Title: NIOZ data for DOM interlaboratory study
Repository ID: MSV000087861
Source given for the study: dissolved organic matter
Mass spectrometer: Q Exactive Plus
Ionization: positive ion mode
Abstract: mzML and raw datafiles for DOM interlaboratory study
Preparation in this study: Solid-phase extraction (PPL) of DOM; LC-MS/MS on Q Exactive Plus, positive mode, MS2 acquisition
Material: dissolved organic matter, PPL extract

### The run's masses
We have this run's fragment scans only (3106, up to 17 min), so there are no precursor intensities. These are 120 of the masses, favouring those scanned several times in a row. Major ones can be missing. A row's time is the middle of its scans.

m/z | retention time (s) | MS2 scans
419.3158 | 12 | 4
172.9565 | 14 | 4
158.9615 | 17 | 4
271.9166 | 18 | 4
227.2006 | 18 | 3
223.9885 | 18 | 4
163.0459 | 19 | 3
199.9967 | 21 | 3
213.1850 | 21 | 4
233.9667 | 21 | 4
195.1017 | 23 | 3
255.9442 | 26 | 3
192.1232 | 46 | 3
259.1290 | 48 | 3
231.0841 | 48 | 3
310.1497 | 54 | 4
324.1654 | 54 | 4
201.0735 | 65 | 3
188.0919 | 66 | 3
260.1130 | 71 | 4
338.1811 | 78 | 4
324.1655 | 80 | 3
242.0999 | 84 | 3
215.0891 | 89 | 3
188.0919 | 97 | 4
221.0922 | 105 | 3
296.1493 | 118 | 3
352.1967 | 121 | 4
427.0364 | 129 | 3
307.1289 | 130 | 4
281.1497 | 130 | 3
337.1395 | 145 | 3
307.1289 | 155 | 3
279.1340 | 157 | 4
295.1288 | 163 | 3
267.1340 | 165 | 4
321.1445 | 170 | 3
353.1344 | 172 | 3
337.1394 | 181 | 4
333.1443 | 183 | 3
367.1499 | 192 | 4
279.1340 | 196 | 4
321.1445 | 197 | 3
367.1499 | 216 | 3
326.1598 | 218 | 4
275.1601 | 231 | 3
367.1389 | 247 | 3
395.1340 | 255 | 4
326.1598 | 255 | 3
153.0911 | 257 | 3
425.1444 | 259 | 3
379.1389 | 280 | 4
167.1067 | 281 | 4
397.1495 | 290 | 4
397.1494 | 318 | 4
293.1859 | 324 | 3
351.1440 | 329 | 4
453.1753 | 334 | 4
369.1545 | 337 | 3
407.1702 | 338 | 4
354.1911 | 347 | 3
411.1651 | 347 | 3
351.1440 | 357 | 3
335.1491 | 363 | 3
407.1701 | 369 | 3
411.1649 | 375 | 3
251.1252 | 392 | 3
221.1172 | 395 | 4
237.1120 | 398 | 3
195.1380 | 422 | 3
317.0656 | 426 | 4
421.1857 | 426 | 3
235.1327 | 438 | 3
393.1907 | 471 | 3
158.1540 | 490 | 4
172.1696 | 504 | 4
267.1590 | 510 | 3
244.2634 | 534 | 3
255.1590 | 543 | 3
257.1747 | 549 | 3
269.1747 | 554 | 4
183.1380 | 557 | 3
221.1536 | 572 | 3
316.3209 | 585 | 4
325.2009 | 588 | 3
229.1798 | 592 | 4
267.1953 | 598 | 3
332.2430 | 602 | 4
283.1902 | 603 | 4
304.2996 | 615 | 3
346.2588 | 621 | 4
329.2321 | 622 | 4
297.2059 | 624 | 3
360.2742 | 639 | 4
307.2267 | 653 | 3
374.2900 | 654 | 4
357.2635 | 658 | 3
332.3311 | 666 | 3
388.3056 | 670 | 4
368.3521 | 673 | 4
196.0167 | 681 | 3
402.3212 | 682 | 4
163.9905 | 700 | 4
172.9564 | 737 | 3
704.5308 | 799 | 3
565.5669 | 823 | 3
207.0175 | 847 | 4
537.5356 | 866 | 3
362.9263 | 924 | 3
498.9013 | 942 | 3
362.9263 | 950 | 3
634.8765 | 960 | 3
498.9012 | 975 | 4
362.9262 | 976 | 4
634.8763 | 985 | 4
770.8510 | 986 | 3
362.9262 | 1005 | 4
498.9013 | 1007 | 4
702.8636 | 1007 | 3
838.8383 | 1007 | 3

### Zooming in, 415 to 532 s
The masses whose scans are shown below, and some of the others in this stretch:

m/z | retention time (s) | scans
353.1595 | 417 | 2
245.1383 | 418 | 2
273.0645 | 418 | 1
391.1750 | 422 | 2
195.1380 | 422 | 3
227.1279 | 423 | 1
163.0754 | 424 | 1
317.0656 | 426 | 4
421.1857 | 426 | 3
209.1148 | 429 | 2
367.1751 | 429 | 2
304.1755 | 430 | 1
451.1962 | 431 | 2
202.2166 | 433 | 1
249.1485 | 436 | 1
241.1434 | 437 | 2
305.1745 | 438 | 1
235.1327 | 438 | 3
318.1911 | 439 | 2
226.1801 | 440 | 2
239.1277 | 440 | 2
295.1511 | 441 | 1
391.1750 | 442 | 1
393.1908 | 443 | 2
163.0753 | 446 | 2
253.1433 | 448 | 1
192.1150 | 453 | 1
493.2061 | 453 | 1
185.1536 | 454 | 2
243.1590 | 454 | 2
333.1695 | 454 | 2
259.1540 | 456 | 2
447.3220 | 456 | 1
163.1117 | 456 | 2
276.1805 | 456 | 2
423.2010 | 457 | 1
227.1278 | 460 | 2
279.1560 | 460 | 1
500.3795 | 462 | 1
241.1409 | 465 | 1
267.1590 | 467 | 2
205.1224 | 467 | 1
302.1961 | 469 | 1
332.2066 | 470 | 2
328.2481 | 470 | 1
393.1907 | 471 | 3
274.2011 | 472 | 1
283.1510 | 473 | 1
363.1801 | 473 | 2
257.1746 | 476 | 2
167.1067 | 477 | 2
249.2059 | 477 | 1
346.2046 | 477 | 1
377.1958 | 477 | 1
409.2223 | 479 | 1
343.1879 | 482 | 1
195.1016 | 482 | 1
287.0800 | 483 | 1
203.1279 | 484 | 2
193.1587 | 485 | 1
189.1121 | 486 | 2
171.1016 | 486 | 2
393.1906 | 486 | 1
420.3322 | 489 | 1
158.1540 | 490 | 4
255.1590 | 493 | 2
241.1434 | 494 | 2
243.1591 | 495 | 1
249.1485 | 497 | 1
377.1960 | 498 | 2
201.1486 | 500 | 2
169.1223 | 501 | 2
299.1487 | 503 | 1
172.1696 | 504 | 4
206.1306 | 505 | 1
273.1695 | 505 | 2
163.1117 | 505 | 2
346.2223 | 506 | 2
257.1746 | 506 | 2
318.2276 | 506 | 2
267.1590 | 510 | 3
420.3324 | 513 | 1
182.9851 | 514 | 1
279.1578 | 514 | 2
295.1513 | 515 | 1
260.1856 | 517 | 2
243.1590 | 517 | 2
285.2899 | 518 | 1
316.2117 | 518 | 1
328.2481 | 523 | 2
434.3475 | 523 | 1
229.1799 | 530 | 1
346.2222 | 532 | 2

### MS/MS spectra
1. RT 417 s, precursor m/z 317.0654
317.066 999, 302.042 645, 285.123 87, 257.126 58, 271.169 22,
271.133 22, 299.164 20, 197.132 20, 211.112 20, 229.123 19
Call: The ion is C16H13O7+.

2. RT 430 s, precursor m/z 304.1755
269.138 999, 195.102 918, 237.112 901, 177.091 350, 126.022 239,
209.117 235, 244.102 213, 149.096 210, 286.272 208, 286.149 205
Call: Tentative composition C14H26NO6+.
Peak formulas, by exact mass: m/z 269.138 C14H21O5+ (loss of H2O + NH3); m/z 237.112 C13H17O4+; m/z 209.117 C12H17O3+; m/z 195.102 C11H15O3+; m/z 177.091 C11H13O2+; m/z 149.096 C10H13O+

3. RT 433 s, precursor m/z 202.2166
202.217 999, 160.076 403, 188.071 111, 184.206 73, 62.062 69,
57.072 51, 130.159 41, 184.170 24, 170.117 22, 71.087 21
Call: Tentative composition C12H28NO+.

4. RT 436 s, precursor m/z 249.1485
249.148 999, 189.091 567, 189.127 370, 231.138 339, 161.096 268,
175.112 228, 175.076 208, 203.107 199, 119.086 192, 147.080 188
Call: C15H21O3+; most likely C15H20O3 as [M+H]+. No structure assigned.
Peak formulas, by exact mass: m/z 249.148 C15H21O3+ (precursor); m/z 231.138 C15H19O2+ (loss of H2O); m/z 203.107 C13H15O2+ (loss of C2H6O); m/z 189.127 C13H17O+ (loss of C2H4O2); m/z 189.091 C12H13O2+ (loss of C3H8O); m/z 175.112 C12H15O+ (loss of C3H6O2); m/z 175.076 C11H11O2+ (loss of C4H10O); m/z 161.096 C11H13O+ (loss of C4H8O2); m/z 147.080 C10H11O+; m/z 119.086 C9H11+

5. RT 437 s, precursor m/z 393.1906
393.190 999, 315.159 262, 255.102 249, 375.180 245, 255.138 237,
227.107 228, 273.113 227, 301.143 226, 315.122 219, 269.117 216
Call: C21H29O7+; most likely C21H28O7 as [M+H]+. No structure assigned.

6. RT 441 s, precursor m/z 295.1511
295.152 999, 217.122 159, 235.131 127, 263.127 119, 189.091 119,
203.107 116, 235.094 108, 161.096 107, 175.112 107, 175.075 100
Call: Tentative composition C12H19N6O3+. The call may need more than this one scan.
Peak formulas, by exact mass: m/z 295.152 C12H19N6O3+ (precursor); m/z 235.131 C10H15N6O+ (loss of C2H4O2); m/z 235.094 C9H11N6O2+ (loss of C3H8O); m/z 203.107 C11H13N3O+•; m/z 189.091 C10H11N3O+•; m/z 175.112 C10H13N3+•
Possible structures for C12H18N6O3 [M+H]+ (probability): Puromycin aminonucleoside, CN(C)c1ncnc2c1ncn2C1OC(CO)C(N)C1O 0.44; CN(C)c1ncnc2c1ncn2C1OC(CO)C(O)C1N 0.03; not listed 0.53

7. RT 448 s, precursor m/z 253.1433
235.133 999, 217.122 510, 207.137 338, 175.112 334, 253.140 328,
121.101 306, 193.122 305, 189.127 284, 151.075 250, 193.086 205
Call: C14H21O4+; most likely C14H20O4 as [M+H]+. No structure assigned.
Peak formulas, by exact mass: m/z 217.122 C14H17O2+ (loss of 2 H2O); m/z 193.122 C12H17O2+ (loss of C2H4O2); m/z 193.086 C11H13O3+ (loss of C3H8O); m/z 189.127 C13H17O+ (loss of CH2O2 + H2O); m/z 175.112 C12H15O+ (loss of C2H6O3); m/z 151.075 C9H11O2+; m/z 121.101 C9H13+

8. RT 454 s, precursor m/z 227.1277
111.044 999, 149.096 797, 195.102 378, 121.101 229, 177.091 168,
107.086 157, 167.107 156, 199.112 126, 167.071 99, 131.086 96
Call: C12H19O4+; most likely C12H18O4 as [M+H]+. No structure assigned.
Peak formulas, by exact mass: m/z 195.102 C11H15O3+ (loss of CH4O); m/z 177.091 C11H13O2+; m/z 167.107 C10H15O2+ (loss of C2H4O2); m/z 167.071 C9H11O3+ (loss of C3H8O); m/z 149.096 C10H13O+ (loss of C2H6O3); m/z 131.086 C10H11+; m/z 121.101 C9H13+; m/z 111.044 C6H7O2+; m/z 107.086 C8H11+

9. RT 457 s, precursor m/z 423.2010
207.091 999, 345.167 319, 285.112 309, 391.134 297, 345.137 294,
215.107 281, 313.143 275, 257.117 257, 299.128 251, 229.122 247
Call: The ion is C22H31O8+. This ion alone may not settle the call.

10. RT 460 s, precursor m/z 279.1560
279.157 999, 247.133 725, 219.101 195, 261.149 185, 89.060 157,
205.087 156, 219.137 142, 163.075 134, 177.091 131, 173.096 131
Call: Low-mass fragments fit 89.060 C4H9O2+.

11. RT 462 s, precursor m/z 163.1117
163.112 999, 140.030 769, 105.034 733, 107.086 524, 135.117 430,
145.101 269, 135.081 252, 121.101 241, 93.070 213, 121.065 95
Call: The ion is C11H15O+.
Peak formulas, by exact mass: m/z 163.112 C11H15O+ (precursor); m/z 145.101 C11H13+ (loss of H2O); m/z 135.117 C10H15+ (loss of CO); m/z 135.081 C9H11O+ (loss of C2H4); m/z 121.101 C9H13+ (loss of C2H2O); m/z 121.065 C8H9O+ (loss of C3H6); m/z 107.086 C8H11+ (loss of C3H4O); m/z 105.034 C7H5O+ (loss of C4H10); m/z 93.070 C7H9+ (loss of C4H6O)

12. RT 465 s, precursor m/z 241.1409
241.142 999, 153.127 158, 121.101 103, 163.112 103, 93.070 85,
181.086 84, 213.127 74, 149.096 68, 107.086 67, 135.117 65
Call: Unknown.

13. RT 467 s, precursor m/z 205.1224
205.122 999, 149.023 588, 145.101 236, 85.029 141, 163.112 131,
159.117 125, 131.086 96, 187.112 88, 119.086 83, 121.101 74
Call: The ion is C13H17O2+.
Peak formulas, by exact mass: m/z 205.122 C13H17O2+ (precursor); m/z 187.112 C13H15O+ (loss of H2O); m/z 163.112 C11H15O+ (loss of C2H2O); m/z 159.117 C12H15+ (loss of CH2O2); m/z 145.101 C11H13+ (loss of C2H4O2); m/z 131.086 C10H11+ (loss of C3H6O2); m/z 121.101 C9H13+ (loss of C4H4O2); m/z 119.086 C9H11+ (loss of C4H6O2); m/z 85.029 C4H5O2+

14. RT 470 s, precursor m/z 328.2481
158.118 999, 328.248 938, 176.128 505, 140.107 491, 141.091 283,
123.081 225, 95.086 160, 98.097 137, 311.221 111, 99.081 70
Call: Likely CC(C)CC1NC(=O)CCCCCCCC(C)OC(=O)CC1O or a close isomer (C18H33NO4, [M+H]+).
Peak formulas, by exact mass: m/z 328.248 C18H34NO4+ (precursor); m/z 176.128 C8H18NO3+; m/z 158.118 C8H16NO2+; m/z 141.091 C8H13O2+; m/z 140.107 C8H14NO+; m/z 123.081 C8H11O+; m/z 99.081 C6H11O+; m/z 98.097 C6H12N+; m/z 95.086 C7H11+
Possible structures for C18H33NO4 [M+H]+ (probability): CC(C)CC1NC(=O)CCCCCCCC(C)OC(=O)CC1O 0.16; not listed 0.84

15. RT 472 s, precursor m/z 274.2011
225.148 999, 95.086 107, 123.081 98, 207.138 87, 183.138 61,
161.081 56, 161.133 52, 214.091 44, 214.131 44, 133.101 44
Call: C14H28NO4+; most likely C14H24O4 as [M+NH4]+. No structure assigned.
Peak formulas, by exact mass: m/z 225.148 C13H21O3+; m/z 207.138 C13H19O2+; m/z 183.138 C11H19O2+ (loss of C3H9NO2); m/z 161.133 C12H17+; m/z 161.081 C7H13O4+; m/z 133.101 C10H13+; m/z 123.081 C8H11O+; m/z 95.086 C7H11+

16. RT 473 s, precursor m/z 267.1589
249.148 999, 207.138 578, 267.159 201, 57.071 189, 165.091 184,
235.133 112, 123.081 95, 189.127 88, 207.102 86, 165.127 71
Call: C15H23O4+; most likely C15H22O4 as [M+H]+. No structure assigned.
Peak formulas, by exact mass: m/z 267.159 C15H23O4+ (precursor); m/z 249.148 C15H21O3+ (loss of H2O); m/z 235.133 C14H19O3+ (loss of CH4O); m/z 207.138 C13H19O2+ (loss of C2H4O2); m/z 207.102 C12H15O3+ (loss of C3H8O); m/z 189.127 C13H17O+ (loss of C2H6O3); m/z 165.127 C11H17O+; m/z 165.091 C10H13O2+; m/z 123.081 C8H11O+; m/z 57.071 C4H9+

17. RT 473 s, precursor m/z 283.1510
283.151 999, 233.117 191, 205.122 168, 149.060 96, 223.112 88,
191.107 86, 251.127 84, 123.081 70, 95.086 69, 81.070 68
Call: Tentative composition C13H24NaO5+. This ion alone may not settle the call.
Peak formulas, by exact mass: m/z 283.151 C13H24NaO5+ (precursor); m/z 251.127 C12H20NaO4+ (loss of CH4O); m/z 205.122 C13H17O2+; m/z 191.107 C12H15O2+; m/z 149.060 C9H9O2+; m/z 123.081 C8H11O+; m/z 95.086 C7H11+; m/z 81.070 C6H9+

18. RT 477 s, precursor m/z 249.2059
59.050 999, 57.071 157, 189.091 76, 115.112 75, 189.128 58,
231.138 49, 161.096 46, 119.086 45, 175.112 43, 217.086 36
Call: C13H29O4+; most likely C13H28O4 as [M+H]+. No structure assigned. Likely class: Organooxygen compounds. A better scan would help confirm this.
Peak formulas, by exact mass: m/z 119.086 C9H11+; m/z 115.112 C7H15O+; m/z 59.050 C3H7O+; m/z 57.071 C4H9+
Possible structures for C13H28O4 [M+H]+ (probability): Tri(propylene glycol) butyl ether, CCCCOCC(C)OCC(C)OCC(C)O 0.10; 2-[2-(2-butoxypropoxy)propoxy]propan-1-ol, CCCCOC(C)COC(C)COC(C)CO 0.03; 3-[3-(3-butoxypropoxy)propoxy]propan-1-ol, CCCCOCCCOCCCOCCCO 0.03; not listed 0.84

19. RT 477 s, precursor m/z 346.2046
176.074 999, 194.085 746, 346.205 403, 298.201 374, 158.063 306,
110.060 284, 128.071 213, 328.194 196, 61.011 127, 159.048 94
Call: Tentative composition C17H32NO4S+.
Peak formulas, by exact mass: m/z 346.205 C17H32NO4S+ (precursor); m/z 194.085 C7H16NO3S+; m/z 176.074 C7H14NO2S+; m/z 159.048 C7H11O2S+; m/z 158.063 C7H12NOS+; m/z 128.071 C6H10NO2+; m/z 110.060 C6H8NO+; m/z 61.011 C2H5S+

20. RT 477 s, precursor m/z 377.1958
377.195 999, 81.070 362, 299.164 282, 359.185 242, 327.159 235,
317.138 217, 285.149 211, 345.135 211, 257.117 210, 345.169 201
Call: C21H29O6+; most likely C21H28O6 as [M+H]+. No structure assigned.
Peak formulas, by exact mass: m/z 377.195 C21H29O6+ (precursor); m/z 299.164 C19H23O3+ (loss of C2H6O3); m/z 285.149 C18H21O3+ (loss of C3H8O3); m/z 257.117 C16H17O3+; m/z 81.070 C6H9+

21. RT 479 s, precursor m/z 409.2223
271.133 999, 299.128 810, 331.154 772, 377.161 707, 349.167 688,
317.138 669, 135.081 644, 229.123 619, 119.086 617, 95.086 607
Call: Tentative composition C22H33O7+.
Peak formulas, by exact mass: m/z 229.123 C15H17O2+; m/z 135.081 C9H11O+; m/z 119.086 C9H11+; m/z 95.086 C7H11+

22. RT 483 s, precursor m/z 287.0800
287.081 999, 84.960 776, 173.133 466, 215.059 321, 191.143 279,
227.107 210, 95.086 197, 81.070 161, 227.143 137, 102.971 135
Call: Low-mass fragments fit 95.086 C7H11+, 81.070 C6H9+.

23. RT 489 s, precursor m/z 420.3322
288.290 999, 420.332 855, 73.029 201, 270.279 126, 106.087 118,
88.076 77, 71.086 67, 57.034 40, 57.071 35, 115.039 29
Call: Tentative composition C22H46NO6+.
Peak formulas, by exact mass: m/z 420.332 C22H46NO6+ (precursor); m/z 288.290 C17H38NO2+; m/z 270.279 C17H36NO+; m/z 106.087 C4H12NO2+; m/z 88.076 C4H10NO+; m/z 73.029 C3H5O2+; m/z 71.086 C5H11+; m/z 57.034 C3H5O+

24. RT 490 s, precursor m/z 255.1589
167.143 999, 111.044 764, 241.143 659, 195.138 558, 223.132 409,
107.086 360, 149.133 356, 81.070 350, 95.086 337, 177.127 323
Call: C14H23O4+; most likely C14H22O4 as [M+H]+. No structure assigned.
Peak formulas, by exact mass: m/z 241.143 C13H21O4+ (loss of CH2); m/z 195.138 C12H19O2+ (loss of C2H4O2); m/z 177.127 C12H17O+ (loss of C2H6O3); m/z 167.143 C11H19O+ (loss of C3H4O3); m/z 149.133 C11H17+; m/z 111.044 C6H7O2+; m/z 107.086 C8H11+; m/z 95.086 C7H11+; m/z 81.070 C6H9+

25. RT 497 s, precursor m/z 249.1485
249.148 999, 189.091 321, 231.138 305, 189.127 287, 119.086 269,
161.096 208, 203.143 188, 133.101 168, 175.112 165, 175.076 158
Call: Mass differences fit H2O to 231.138, CH2O2 to 203.143, C2H4O2 to 189.127. Low-mass fragments fit 161.096 C11H13O+, 133.101 C10H13+, 119.086 C9H11+.

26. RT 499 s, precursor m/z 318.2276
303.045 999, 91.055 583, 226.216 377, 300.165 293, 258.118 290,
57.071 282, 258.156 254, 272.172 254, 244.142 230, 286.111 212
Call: Tentative composition C16H32NO5+.

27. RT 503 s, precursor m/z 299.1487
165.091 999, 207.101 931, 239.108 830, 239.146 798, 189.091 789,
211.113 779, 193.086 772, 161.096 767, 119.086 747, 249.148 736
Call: Tentative composition C15H23O6+.
Peak formulas, by exact mass: m/z 193.086 C11H13O3+; m/z 189.091 C12H13O2+; m/z 165.091 C10H13O2+; m/z 161.096 C11H13O+; m/z 119.086 C9H11+

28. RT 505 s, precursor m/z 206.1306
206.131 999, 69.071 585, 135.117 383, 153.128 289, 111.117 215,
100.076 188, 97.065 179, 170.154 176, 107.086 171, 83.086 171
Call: Mass differences fit HCl to 170.154. Low-mass fragments fit 170.154 C10H20NO+, 153.128 C10H17O+, 135.117 C10H15+, 111.117 C8H15+, 107.086 C8H11+, 100.076 C5H10NO+, 97.065 C6H9O+, 83.086 C6H11+.

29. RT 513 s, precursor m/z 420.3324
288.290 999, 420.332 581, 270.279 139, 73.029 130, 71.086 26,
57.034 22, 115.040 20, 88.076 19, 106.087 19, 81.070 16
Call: Tentative composition C22H46NO6+.
Peak formulas, by exact mass: m/z 420.332 C22H46NO6+ (precursor); m/z 288.290 C17H38NO2+; m/z 270.279 C17H36NO+; m/z 73.029 C3H5O2+

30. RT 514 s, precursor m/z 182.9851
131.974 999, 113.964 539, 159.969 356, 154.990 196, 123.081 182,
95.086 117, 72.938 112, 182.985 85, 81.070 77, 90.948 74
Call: Mass differences fit CO to 154.990.

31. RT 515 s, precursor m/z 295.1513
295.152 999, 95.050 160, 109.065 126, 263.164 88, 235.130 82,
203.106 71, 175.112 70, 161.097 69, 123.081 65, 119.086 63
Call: C14H24NaO5+; most likely C14H24O5 as [M+Na]+. No structure assigned. This ion alone may not settle the call.
Peak formulas, by exact mass: m/z 295.152 C14H24NaO5+ (precursor); m/z 203.106 C13H15O2+; m/z 175.112 C12H15O+; m/z 161.097 C11H13O+; m/z 123.081 C8H11O+; m/z 119.086 C9H11+; m/z 109.065 C7H9O+; m/z 95.050 C6H7O+

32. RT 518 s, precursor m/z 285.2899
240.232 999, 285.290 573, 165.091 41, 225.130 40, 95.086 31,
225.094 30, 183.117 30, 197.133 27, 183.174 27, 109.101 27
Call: Likely N-[3-(Dimethylamino)propyl]dodecanamide, CCCCCCCCCCCC(=O)NCCCN(C)C or a close isomer (C17H36N2O, [M+H]+).
Peak formulas, by exact mass: m/z 285.290 C17H37N2O+ (precursor); m/z 240.232 C15H30NO+ (loss of C2H7N)

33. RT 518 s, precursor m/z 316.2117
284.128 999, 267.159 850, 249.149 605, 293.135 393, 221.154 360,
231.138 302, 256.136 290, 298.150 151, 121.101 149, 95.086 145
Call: C16H30NO5+; most likely C16H26O5 as [M+NH4]+. No structure assigned.
Peak formulas, by exact mass: m/z 267.159 C15H23O4+; m/z 249.149 C15H21O3+; m/z 231.138 C15H19O2+; m/z 221.154 C14H21O2+; m/z 121.101 C9H13+; m/z 95.086 C7H11+

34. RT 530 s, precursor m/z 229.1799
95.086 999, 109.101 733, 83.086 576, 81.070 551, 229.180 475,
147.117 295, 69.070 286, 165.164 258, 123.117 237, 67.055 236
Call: C13H25O3+; most likely C13H24O3 as [M+H]+. No structure assigned.
Peak formulas, by exact mass: m/z 229.180 C13H25O3+ (precursor); m/z 165.164 C12H21+ (loss of CH2O2 + H2O); m/z 147.117 C11H15+; m/z 123.117 C9H15+; m/z 109.101 C8H13+; m/z 95.086 C7H11+; m/z 83.086 C6H11+; m/z 81.070 C6H9+; m/z 69.070 C5H9+; m/z 67.055 C5H7+
Possible structures for C13H24O3 [M+H]+ (probability): 12-keto tridecanoic acid, CC(=O)CCCCCCCCCCC(=O)O 0.15; not listed 0.85

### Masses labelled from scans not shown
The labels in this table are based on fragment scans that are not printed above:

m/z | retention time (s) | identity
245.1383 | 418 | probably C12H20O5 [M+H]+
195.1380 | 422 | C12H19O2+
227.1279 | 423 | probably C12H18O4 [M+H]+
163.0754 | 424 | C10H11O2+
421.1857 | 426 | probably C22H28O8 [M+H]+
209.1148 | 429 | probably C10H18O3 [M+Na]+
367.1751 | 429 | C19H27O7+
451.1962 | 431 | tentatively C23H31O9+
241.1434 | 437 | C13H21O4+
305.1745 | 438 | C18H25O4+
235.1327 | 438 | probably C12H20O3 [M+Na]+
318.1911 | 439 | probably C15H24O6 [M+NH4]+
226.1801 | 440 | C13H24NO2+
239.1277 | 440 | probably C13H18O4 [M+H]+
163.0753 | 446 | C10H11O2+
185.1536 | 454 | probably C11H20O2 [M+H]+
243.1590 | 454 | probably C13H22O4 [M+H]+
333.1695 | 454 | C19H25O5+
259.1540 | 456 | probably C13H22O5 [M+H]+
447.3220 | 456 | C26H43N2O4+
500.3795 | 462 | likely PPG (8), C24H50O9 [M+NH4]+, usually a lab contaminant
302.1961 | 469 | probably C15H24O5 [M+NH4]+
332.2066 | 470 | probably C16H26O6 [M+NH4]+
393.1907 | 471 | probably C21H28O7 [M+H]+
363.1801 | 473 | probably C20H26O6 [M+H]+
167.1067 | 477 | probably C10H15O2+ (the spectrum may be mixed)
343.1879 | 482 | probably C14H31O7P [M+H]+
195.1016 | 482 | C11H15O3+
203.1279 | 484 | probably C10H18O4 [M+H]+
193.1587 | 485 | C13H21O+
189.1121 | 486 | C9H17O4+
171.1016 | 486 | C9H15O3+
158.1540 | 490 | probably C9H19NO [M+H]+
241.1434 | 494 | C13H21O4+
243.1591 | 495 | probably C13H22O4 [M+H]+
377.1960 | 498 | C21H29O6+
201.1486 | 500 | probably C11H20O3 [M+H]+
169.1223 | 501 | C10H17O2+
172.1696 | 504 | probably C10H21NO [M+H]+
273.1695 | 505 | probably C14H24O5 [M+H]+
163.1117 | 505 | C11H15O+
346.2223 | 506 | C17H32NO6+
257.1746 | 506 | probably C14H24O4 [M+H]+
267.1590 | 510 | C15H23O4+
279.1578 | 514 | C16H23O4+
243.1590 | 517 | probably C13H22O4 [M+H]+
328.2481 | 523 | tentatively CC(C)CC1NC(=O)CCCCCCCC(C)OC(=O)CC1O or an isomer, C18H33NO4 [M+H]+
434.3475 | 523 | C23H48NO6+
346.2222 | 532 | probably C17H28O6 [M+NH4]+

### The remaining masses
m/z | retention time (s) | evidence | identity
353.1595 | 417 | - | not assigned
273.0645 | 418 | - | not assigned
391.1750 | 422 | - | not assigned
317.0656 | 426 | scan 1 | probably C16H13O7+
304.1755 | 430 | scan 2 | tentatively C14H26NO6+
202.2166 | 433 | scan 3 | tentatively C12H28NO+
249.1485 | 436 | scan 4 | probably C15H20O3 [M+H]+
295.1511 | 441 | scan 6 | tentatively C12H19N6O3+
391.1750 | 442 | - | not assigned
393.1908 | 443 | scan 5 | probably C21H28O7 [M+H]+
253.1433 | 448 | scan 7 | probably C14H20O4 [M+H]+
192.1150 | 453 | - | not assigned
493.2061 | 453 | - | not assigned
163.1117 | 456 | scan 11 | C11H15O+
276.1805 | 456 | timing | probably [M+NH4]+ of the molecule that gives 259.1540 (C13H22O5)
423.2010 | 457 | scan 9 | probably C22H31O8+
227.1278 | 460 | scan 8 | probably C12H18O4 [M+H]+
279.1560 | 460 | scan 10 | not assigned
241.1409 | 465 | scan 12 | not assigned
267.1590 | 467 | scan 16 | probably C15H22O4 [M+H]+
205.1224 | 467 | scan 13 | C13H17O2+
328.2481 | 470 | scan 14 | likely CC(C)CC1NC(=O)CCCCCCCC(C)OC(=O)CC1O or an isomer, C18H33NO4 [M+H]+
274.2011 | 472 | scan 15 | probably C14H24O4 [M+NH4]+
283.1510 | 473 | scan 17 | tentatively C13H24NaO5+
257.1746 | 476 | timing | probably [M+H]+ of the molecule that gives 274.2011 (C14H24O4)
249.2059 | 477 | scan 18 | probably C13H28O4 [M+H]+
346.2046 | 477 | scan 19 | tentatively C17H32NO4S+
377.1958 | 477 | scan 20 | probably C21H28O6 [M+H]+
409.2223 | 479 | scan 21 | tentatively C22H33O7+
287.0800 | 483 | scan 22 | not assigned
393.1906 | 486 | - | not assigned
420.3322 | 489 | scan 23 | tentatively C22H46NO6+
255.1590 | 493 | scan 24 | probably C14H22O4 [M+H]+
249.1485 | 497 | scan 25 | not assigned
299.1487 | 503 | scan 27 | tentatively C15H23O6+
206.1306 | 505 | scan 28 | not assigned
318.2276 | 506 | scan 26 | tentatively C16H32NO5+
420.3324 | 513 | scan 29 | tentatively C22H46NO6+
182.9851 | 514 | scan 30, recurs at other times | not assigned (perhaps background, or a peak's tail)
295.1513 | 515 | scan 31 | probably C14H24O5 [M+Na]+
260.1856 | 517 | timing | probably [M+NH4]+ of the molecule that gives 243.1590 (C13H22O4)
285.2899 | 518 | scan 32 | likely N-[3-(Dimethylamino)propyl]dodecanamide or an isomer, C17H36N2O [M+H]+, usually a lab contaminant
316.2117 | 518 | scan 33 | probably C16H26O5 [M+NH4]+
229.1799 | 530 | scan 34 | probably C13H24O3 [M+H]+

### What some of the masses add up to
- At 456 s, 2 masses probably come from one molecule, C13H22O5: 259.1540 [M+H]+ and 276.1805 [M+NH4]+.
- At 472 s, 2 masses probably come from one molecule, C14H24O4: 274.2011 [M+NH4]+ and 257.1746 [M+H]+.
- At 517 s, 2 masses probably come from one molecule, C13H22O4: 243.1590 [M+H]+ and 260.1856 [M+NH4]+.